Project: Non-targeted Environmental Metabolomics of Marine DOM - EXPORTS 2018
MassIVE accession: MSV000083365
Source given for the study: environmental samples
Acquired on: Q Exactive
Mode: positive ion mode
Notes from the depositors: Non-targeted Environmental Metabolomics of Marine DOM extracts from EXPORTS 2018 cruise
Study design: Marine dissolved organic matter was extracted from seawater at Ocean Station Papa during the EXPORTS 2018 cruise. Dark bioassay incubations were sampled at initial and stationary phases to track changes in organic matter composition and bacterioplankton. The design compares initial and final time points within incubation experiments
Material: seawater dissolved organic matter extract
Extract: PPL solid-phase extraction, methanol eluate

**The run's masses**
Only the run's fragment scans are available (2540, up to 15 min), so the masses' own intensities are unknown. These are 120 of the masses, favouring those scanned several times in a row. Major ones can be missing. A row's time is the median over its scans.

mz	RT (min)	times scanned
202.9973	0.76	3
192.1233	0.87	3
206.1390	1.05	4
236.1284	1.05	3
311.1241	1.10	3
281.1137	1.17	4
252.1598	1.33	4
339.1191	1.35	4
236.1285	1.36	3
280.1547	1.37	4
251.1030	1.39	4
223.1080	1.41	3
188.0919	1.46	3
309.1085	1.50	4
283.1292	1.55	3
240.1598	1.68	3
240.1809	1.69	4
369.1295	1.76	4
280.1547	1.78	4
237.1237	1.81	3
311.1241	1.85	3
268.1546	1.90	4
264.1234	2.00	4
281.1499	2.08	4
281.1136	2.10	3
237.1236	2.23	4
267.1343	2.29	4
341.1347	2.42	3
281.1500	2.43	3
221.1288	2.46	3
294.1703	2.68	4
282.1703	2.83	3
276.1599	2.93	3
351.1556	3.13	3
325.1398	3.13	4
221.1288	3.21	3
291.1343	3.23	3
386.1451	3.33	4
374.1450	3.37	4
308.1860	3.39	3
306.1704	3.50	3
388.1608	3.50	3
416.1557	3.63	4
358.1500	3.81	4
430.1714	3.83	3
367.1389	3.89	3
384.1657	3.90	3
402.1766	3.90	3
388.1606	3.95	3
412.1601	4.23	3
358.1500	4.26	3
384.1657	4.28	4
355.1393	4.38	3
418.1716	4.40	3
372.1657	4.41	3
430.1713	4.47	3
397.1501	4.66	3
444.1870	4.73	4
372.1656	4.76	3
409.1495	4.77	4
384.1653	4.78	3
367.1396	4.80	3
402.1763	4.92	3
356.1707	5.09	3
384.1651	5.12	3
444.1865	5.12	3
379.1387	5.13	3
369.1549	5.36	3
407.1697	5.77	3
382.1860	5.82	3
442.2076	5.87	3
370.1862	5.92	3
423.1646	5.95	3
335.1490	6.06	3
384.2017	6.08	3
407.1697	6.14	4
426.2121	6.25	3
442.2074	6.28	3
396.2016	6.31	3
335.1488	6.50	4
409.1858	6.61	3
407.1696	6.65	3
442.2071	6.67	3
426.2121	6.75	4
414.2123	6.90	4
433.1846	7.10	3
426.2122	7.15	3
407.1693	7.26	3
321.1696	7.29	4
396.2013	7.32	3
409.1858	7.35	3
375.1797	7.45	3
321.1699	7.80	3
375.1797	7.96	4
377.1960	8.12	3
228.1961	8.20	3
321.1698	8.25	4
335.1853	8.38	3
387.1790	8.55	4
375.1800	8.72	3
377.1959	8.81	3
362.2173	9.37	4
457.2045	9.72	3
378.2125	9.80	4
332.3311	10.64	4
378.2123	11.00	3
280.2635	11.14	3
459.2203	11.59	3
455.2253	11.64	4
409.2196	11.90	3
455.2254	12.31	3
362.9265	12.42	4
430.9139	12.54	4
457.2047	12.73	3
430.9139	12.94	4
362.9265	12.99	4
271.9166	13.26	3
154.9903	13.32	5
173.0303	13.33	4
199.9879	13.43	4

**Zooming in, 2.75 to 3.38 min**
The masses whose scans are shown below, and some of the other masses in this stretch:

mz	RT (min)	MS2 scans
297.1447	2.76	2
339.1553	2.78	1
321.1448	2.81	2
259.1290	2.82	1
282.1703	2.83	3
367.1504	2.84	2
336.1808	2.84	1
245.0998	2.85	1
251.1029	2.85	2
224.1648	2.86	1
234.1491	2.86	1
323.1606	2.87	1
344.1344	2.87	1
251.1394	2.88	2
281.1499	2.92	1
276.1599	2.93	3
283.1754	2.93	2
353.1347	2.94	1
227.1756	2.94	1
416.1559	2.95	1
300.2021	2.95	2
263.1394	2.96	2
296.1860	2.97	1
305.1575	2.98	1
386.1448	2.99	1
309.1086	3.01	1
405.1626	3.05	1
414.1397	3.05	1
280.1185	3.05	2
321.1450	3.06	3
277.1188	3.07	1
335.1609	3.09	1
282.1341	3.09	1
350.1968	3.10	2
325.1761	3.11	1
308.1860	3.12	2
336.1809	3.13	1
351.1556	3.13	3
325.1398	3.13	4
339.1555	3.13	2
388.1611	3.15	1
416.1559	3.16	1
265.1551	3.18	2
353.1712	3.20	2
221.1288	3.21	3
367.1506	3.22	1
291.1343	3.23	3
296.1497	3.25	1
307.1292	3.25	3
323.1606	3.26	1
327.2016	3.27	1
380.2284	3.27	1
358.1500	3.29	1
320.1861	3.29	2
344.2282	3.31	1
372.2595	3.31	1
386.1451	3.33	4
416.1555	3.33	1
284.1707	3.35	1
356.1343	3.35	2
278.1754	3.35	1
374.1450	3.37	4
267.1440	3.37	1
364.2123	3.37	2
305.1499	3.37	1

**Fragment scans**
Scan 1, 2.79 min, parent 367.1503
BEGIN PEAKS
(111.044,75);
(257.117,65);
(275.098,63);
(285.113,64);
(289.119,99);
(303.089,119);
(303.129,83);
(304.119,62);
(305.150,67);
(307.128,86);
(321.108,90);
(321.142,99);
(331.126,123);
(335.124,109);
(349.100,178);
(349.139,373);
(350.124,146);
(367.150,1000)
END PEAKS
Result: Mass differences fit NH3 to 350.124, H2O to 349.139, CH4O to 335.124, C2H6O to 321.108. Low-mass fragments fit 111.044 C6H7O2+.

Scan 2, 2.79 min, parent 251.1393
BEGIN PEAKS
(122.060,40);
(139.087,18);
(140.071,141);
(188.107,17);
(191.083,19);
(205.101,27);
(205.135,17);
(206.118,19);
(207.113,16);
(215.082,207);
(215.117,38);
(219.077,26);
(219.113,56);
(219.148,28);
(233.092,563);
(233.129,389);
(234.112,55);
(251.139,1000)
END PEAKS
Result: Likely formula C13H18N2O3 ([M+H]+, ion C13H19N2O3+).

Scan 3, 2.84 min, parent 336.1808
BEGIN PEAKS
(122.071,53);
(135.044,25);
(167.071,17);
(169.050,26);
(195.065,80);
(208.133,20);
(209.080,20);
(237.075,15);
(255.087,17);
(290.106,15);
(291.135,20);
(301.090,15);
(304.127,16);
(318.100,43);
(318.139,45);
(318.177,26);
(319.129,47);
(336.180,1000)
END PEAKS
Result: Best ion formula, uncertain: C18H26NO5+. The call may need more than this one scan.

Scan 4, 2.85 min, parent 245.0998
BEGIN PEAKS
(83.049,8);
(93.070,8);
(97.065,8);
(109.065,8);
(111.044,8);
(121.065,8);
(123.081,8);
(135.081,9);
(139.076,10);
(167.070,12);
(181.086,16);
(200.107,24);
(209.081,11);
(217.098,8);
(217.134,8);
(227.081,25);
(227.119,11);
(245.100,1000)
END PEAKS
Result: Composition C9H18NaO6+; not identified further. Another ion of the same compound would help confirm this.

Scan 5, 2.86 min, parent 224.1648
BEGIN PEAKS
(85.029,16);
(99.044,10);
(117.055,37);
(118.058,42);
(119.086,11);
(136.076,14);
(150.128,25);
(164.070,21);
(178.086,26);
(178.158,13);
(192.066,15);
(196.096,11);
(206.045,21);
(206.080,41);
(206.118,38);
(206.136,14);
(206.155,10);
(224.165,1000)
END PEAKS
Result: Composition C13H22NO2+; not identified further. A better scan would help confirm this.

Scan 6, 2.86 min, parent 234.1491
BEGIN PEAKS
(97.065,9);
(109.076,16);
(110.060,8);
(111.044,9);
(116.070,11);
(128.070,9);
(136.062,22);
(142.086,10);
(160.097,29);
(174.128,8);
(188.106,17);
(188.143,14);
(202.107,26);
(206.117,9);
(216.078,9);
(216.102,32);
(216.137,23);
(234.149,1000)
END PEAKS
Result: Composition C14H20NO2+; not identified further.

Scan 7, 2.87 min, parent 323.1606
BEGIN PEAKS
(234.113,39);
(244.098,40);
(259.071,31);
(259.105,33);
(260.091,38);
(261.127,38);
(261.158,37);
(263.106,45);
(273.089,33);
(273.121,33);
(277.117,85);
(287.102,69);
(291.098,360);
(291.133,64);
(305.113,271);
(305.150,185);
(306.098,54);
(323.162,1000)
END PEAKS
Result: Best ion formula, uncertain: C16H23N2O5+. The call may need more than this one scan.

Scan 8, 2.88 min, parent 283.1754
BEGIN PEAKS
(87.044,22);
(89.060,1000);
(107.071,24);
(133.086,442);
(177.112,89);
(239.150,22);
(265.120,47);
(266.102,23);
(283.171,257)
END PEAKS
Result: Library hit: Hexaethylene glycol; C12H26O7; [M+H]+; OCCOCCOCCOCCOCCOCCO. Class: Organic oxygen compounds > Organooxygen compounds.
Assigned peaks: 177.112 C8H17O4+ from *CCOCCOCCOCCO | 133.086 C6H13O3+ from *CCOCCOCCO | 89.060 C4H9O2+ from *CCOCCO | 87.044 C4H7O2+

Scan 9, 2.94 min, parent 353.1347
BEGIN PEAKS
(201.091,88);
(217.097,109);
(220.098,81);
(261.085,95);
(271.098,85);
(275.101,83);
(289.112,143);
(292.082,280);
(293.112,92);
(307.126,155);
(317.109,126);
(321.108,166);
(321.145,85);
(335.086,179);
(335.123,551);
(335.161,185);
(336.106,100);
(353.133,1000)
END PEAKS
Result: Best ion formula, uncertain: C16H21N2O7+. A better scan would help confirm this.
Assigned peaks: 353.133 C16H21N2O7+ (precursor) | 335.123 C16H19N2O6+ | 321.108 C15H17N2O6+ | 292.082 C14H14NO6+ | 275.101 C11H17NO7+• | 261.085 C10H15NO7+• | 220.098 C12H14NO3+ | 217.097 C12H13N2O2+ | 201.091 C13H13O2+

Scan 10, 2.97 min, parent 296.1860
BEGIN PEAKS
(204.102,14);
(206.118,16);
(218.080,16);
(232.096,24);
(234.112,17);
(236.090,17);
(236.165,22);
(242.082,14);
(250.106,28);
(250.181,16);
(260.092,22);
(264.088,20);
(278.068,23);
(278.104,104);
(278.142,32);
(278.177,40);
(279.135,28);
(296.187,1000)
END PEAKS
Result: Best ion formula, uncertain: C16H26NO4+.

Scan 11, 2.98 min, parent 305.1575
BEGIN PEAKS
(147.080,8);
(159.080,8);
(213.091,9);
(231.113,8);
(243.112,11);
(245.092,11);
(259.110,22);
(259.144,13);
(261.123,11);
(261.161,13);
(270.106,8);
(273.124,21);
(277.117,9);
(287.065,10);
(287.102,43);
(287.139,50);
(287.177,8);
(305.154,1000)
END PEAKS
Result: Comes out with scan 8, and the two masses fit one molecule, C12H26O7, as [M+H]+ there and [M+Na]+ here. Without that clue: No annotation.

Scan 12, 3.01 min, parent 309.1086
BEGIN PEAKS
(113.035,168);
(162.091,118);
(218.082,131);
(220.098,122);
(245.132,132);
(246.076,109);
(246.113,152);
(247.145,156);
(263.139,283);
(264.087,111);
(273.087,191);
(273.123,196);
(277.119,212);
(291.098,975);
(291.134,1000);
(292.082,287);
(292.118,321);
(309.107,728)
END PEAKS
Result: Best ion formula, uncertain: C14H17N2O6+.

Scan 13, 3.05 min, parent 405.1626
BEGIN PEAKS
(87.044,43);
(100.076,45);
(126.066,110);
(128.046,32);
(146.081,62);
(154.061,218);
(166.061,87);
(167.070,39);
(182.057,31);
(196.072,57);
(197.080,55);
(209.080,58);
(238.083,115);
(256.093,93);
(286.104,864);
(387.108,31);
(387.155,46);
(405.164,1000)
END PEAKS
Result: Tentative formulas, best first: C15H25N4O9+, score 0.14. Low-mass fragments fit 154.061 C6H8N3O2+, 146.081 C6H12NO3+, 126.066 C5H8N3O+, 100.076 C5H10NO+.

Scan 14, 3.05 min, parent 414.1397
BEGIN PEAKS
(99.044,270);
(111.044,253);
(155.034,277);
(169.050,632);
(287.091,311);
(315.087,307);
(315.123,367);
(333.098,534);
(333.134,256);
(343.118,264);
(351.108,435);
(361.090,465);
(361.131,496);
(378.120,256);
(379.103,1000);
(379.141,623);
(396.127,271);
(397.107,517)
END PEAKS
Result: Likely formula C18H20O10 ([M+NH4]+, ion C18H24NO10+).
Assigned peaks: 379.103 C18H19O9+ | 351.108 C17H19O8+ | 333.098 C17H17O7+ | 315.087 C17H15O6+ | 287.091 C16H15O5+ | 169.050 C8H9O4+ | 155.034 C7H7O4+ | 111.044 C6H7O2+ | 99.044 C5H7O2+

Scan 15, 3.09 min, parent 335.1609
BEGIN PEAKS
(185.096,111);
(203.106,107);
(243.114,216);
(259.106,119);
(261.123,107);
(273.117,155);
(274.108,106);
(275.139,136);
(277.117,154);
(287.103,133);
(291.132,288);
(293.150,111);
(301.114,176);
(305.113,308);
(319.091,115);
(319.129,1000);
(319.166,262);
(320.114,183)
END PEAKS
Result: Mass differences fit C2H2O to 293.150, C2H4O2 to 275.139.

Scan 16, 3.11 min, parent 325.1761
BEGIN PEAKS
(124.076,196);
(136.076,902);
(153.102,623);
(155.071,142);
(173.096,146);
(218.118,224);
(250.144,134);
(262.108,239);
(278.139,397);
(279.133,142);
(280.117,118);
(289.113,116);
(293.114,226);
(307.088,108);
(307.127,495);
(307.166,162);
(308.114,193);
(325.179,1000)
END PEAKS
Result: Mass differences fit H2O to 307.166, C2H7N to 280.117, C2H5NO2 to 250.144. Low-mass fragments fit 155.071 C8H11O3+, 153.102 C8H13N2O+, 136.076 C8H10NO+, 124.076 C7H10NO+. Commonly read as 136.076 (tyrosine immonium), though other structures fit.

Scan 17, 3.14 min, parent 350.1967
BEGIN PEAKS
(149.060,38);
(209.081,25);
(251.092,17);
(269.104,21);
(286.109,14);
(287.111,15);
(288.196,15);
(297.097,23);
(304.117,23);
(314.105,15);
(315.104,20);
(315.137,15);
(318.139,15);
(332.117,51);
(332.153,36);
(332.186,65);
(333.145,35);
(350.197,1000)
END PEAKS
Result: Best ion formula, uncertain: C19H28NO5+.
Assigned peaks: 350.197 C19H28NO5+ (precursor) | 332.186 C19H26NO4+ | 288.196 C18H26NO2+ | 251.092 C13H15O5+ | 209.081 C11H13O4+ | 149.060 C9H9O2+

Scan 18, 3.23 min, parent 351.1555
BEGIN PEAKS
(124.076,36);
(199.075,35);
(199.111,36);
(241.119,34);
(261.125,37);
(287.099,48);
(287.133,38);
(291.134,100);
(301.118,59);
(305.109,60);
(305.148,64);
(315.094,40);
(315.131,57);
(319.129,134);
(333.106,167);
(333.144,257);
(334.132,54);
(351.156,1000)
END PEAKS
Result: Best ion formula, uncertain: C17H23N2O6+.
Assigned peaks: 351.156 C17H23N2O6+ (precursor) | 333.144 C17H21N2O5+ | 319.129 C16H19N2O5+ | 301.118 C16H17N2O4+ | 291.134 C15H19N2O4+ | 241.119 C11H17N2O4+ | 199.111 C14H15O+ | 199.075 C13H11O2+ | 124.076 C7H10NO+

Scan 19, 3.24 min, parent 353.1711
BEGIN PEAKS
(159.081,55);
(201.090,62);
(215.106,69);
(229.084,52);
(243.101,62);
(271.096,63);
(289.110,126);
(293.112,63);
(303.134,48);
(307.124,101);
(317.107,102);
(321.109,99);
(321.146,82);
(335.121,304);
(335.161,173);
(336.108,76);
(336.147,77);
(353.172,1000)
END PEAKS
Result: Mass differences fit H2O to 335.161, CH4O to 321.146.

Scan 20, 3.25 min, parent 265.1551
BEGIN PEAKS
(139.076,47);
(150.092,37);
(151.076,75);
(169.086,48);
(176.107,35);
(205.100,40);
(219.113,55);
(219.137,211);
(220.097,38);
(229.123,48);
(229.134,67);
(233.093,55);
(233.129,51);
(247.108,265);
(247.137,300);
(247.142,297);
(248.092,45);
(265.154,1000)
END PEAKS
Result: Composition C14H21N2O3+; not identified further. A better scan would help confirm this.

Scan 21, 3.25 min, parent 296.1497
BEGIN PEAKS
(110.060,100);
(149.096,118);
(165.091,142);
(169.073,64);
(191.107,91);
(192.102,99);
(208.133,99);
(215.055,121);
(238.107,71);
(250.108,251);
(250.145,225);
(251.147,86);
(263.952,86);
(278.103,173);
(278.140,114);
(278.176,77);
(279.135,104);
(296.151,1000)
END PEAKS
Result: Mass differences fit H2O to 278.140, CH2O2 to 250.145, C2H6O to 250.108. Low-mass fragments fit 149.096 C10H13O+, 110.060 C6H8NO+.

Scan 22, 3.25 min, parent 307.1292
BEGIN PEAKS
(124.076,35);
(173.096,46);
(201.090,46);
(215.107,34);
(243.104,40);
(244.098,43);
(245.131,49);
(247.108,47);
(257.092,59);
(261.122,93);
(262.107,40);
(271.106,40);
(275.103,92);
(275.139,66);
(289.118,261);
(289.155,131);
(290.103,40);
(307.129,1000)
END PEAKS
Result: Best ion formula, uncertain: C15H19N2O5+.
Assigned peaks: 307.129 C15H19N2O5+ (precursor) | 290.103 C15H16NO5+ | 289.118 C15H17N2O4+ | 275.103 C14H15N2O4+ | 257.092 C14H13N2O3+ | 247.108 C13H15N2O3+ | 244.098 C14H14NO3+ | 215.107 C14H15O2+ | 173.096 C12H13O+ | 124.076 C7H10NO+

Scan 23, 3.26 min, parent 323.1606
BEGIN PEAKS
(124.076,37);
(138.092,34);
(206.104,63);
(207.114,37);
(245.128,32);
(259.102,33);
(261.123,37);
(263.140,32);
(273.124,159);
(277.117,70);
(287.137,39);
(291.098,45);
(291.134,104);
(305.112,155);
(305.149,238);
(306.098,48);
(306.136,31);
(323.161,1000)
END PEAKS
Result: Best ion formula, uncertain: C16H23N2O5+.
Assigned peaks: 323.161 C16H23N2O5+ (precursor) | 305.149 C16H21N2O4+ | 291.134 C15H19N2O4+ | 273.124 C15H17N2O3+ | 263.140 C14H19N2O3+ | 261.123 C14H17N2O3+ | 245.128 C14H17N2O2+ | 206.104 C11H14N2O2+• | 138.092 C8H12NO+ | 124.076 C7H10NO+

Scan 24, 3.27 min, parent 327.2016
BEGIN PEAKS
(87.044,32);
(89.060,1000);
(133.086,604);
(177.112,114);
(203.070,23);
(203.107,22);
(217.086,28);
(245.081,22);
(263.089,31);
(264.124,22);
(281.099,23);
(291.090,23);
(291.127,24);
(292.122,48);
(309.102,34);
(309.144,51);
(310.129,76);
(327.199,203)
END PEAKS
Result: Likely heptaethylene glycol, OCCOCCOCCOCCOCCOCCOCCO or a close isomer (C14H30O8, [M+H]+).
Assigned peaks: 327.199 C14H31O8+ (precursor) | 177.112 C8H17O4+ | 133.086 C6H13O3+ | 89.060 C4H9O2+
Structure candidates for C14H30O8 [M+H]+, most likely first: heptaethylene glycol, OCCOCCOCCOCCOCCOCCOCCO 0.14 | something else 0.86

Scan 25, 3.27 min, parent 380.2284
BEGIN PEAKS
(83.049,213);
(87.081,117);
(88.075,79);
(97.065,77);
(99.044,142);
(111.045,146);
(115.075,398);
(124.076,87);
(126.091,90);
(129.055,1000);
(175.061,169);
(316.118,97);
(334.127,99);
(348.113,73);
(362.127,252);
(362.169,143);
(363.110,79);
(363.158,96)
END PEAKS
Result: Tentative formulas, best first: C17H34NO8+, score 0.54. Assuming C17H34NO8+: fragments: 175.061 C7H11O5+, 129.055 C6H9O3+, 115.075 C6H11O2+, 111.045 C6H7O2+, 99.044 C5H7O2+, 97.065 C6H9O+, 87.081 C5H11O+, 83.049 C5H7O+.

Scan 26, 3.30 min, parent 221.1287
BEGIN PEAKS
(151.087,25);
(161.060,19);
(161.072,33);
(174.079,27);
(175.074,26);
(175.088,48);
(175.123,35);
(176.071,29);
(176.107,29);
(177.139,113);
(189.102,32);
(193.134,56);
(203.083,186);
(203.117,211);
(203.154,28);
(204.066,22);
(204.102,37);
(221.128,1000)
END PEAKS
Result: Likely formula C12H16N2O2 ([M+H]+, ion C12H17N2O2+).
Assigned peaks: 221.128 C12H17N2O2+ (precursor) | 204.102 C12H14NO2+ | 203.117 C12H15N2O+ | 193.134 C11H17N2O+ | 189.102 C11H13N2O+ | 177.139 C11H17N2+ | 176.107 C11H14NO+ | 176.071 C10H10NO2+ | 175.123 C11H15N2+ | 174.079 C10H10N2O+• | 161.072 C9H9N2O+ | 161.060 C10H9O2+ | 151.087 C8H11N2O+

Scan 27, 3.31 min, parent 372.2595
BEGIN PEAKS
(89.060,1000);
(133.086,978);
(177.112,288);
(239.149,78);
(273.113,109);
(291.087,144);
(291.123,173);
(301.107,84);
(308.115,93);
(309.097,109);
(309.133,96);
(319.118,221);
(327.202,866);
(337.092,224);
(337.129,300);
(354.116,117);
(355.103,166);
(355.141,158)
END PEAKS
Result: Mass differences fit C2H7N to 327.202. Low-mass fragments fit 133.086 C6H13O3+, 89.060 C4H9O2+. Commonly read as 133.086 (polyethylene glycol unit), 89.060 (polyethylene glycol unit), though other structures fit.

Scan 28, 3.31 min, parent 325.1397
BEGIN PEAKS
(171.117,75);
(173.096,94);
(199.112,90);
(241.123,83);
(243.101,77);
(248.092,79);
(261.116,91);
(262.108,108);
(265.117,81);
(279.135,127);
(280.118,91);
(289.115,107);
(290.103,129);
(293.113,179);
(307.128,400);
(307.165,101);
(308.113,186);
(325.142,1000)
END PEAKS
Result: Composition C15H21N2O6+; not identified further. A better scan would help confirm this.
Assigned peaks: 325.142 C15H21N2O6+ (precursor) | 308.113 C15H18NO6+ | 307.128 C15H19N2O5+ | 293.113 C14H17N2O5+ | 290.103 C15H16NO5+ | 280.118 C14H18NO5+ | 279.135 C14H19N2O4+ | 262.108 C14H16NO4+ | 248.092 C13H14NO4+ | 199.112 C14H15O+ | 173.096 C12H13O+ | 171.117 C13H15+

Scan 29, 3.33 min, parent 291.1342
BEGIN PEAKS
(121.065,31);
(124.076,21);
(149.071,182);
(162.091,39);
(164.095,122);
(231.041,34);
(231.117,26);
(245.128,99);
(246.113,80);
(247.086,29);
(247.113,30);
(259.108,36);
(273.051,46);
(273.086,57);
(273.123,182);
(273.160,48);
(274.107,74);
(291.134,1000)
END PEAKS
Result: Composition C15H19N2O4+; not identified further. A better scan would help confirm this.
Assigned peaks: 291.134 C15H19N2O4+ (precursor) | 274.107 C15H16NO4+ | 273.123 C15H17N2O3+ | 259.108 C14H15N2O3+ | 246.113 C14H16NO3+ | 245.128 C14H17N2O2+ | 164.095 C9H12N2O+• | 162.091 C10H12NO+ | 149.071 C8H9N2O+ | 124.076 C7H10NO+ | 121.065 C8H9O+

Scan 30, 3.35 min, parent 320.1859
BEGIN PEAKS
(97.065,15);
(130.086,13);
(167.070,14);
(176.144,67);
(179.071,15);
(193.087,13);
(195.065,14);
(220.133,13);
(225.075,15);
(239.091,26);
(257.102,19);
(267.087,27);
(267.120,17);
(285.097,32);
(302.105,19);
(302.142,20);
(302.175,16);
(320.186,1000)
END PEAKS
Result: Best ion formula, uncertain: C18H26NO4+. A better scan would help confirm this.
Assigned peaks: 320.186 C18H26NO4+ (precursor) | 302.175 C18H24NO3+ | 220.133 C13H18NO2+ | 195.065 C10H11O4+ | 193.087 C11H13O3+ | 179.071 C10H11O3+ | 176.144 C12H18N+ | 167.070 C9H11O3+ | 130.086 C6H12NO2+ | 97.065 C6H9O+

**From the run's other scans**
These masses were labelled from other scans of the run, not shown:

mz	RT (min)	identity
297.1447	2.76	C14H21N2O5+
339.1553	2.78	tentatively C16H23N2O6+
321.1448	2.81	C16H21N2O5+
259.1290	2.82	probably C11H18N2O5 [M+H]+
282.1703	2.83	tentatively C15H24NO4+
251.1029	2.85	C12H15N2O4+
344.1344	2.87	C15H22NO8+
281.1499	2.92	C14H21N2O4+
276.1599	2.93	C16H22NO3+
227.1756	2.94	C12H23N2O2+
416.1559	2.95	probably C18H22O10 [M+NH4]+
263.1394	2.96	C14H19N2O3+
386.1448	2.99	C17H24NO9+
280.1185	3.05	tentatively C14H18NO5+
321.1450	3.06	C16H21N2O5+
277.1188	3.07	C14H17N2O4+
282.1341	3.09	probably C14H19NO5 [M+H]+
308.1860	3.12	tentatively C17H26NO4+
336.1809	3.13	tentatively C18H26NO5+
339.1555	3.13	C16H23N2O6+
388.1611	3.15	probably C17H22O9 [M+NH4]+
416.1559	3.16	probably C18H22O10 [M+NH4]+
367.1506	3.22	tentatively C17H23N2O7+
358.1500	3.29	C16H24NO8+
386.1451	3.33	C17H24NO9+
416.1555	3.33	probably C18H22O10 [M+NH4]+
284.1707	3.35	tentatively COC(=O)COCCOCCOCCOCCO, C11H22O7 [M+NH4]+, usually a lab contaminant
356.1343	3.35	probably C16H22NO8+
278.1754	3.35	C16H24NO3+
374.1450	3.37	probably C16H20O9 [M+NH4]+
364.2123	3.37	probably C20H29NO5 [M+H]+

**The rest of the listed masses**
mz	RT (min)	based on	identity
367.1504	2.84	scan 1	unlabelled
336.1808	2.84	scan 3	tentatively C18H26NO5+
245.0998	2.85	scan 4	probably C9H18NaO6+
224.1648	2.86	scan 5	probably C13H22NO2+
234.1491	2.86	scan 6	probably C14H20NO2+
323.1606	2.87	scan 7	tentatively C16H23N2O5+
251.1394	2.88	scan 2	probably C13H18N2O3 [M+H]+
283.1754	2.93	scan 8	putatively Hexaethylene glycol, C12H26O7 [M+H]+, usually a lab contaminant
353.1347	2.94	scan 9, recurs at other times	tentatively C16H21N2O7+ (perhaps background, or a peak's tail)
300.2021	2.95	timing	probably [M+NH4]+ of the molecule that gives 283.1754 (putatively Hexaethylene glycol), usually a lab contaminant
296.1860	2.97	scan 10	tentatively C16H26NO4+
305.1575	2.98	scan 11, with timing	probably [M+Na]+ of the molecule that gives 283.1754 (putatively Hexaethylene glycol), usually a lab contaminant
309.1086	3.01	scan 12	tentatively C14H17N2O6+
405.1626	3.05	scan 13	unlabelled
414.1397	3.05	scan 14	probably C18H20O10 [M+NH4]+
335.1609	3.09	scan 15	unlabelled
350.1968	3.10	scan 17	tentatively C19H28NO5+
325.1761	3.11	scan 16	unlabelled
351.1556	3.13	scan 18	tentatively C17H23N2O6+
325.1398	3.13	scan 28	probably C15H21N2O6+
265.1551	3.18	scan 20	probably C14H21N2O3+
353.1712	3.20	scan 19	unlabelled
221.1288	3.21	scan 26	probably C12H16N2O2 [M+H]+
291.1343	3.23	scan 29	probably C15H19N2O4+
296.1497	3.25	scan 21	unlabelled
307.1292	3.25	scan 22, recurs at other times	tentatively C15H19N2O5+ (perhaps background, or a peak's tail)
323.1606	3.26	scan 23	tentatively C16H23N2O5+
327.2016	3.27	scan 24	likely heptaethylene glycol or an isomer, C14H30O8 [M+H]+, usually a lab contaminant
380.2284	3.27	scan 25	unlabelled
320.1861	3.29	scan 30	tentatively C18H26NO4+
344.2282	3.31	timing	probably [M+NH4]+ of the molecule that gives 327.2016 (likely heptaethylene glycol or an isomer), usually a lab contaminant
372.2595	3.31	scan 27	unlabelled
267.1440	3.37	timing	probably [M+H]+ of the molecule that gives 284.1707 (tentatively COC(=O)COCCOCCOCCOCCO), usually a lab contaminant
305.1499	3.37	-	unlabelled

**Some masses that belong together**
- At 2.93 min, 3 masses probably come from one molecule, putatively Hexaethylene glycol (C12H26O7), usually a lab contaminant: 283.1754 [M+H]+, 305.1575 [M+Na]+ and 300.2021 [M+NH4]+.
- At 3.27 min, 2 masses probably come from one molecule, likely heptaethylene glycol or an isomer (C14H30O8), usually a lab contaminant: 327.2016 [M+H]+ and 344.2282 [M+NH4]+.
- At 3.35 min, 2 masses probably come from one molecule, tentatively COC(=O)COCCOCCOCCOCCO (C11H22O7), usually a lab contaminant: 284.1707 [M+NH4]+ and 267.1440 [M+H]+.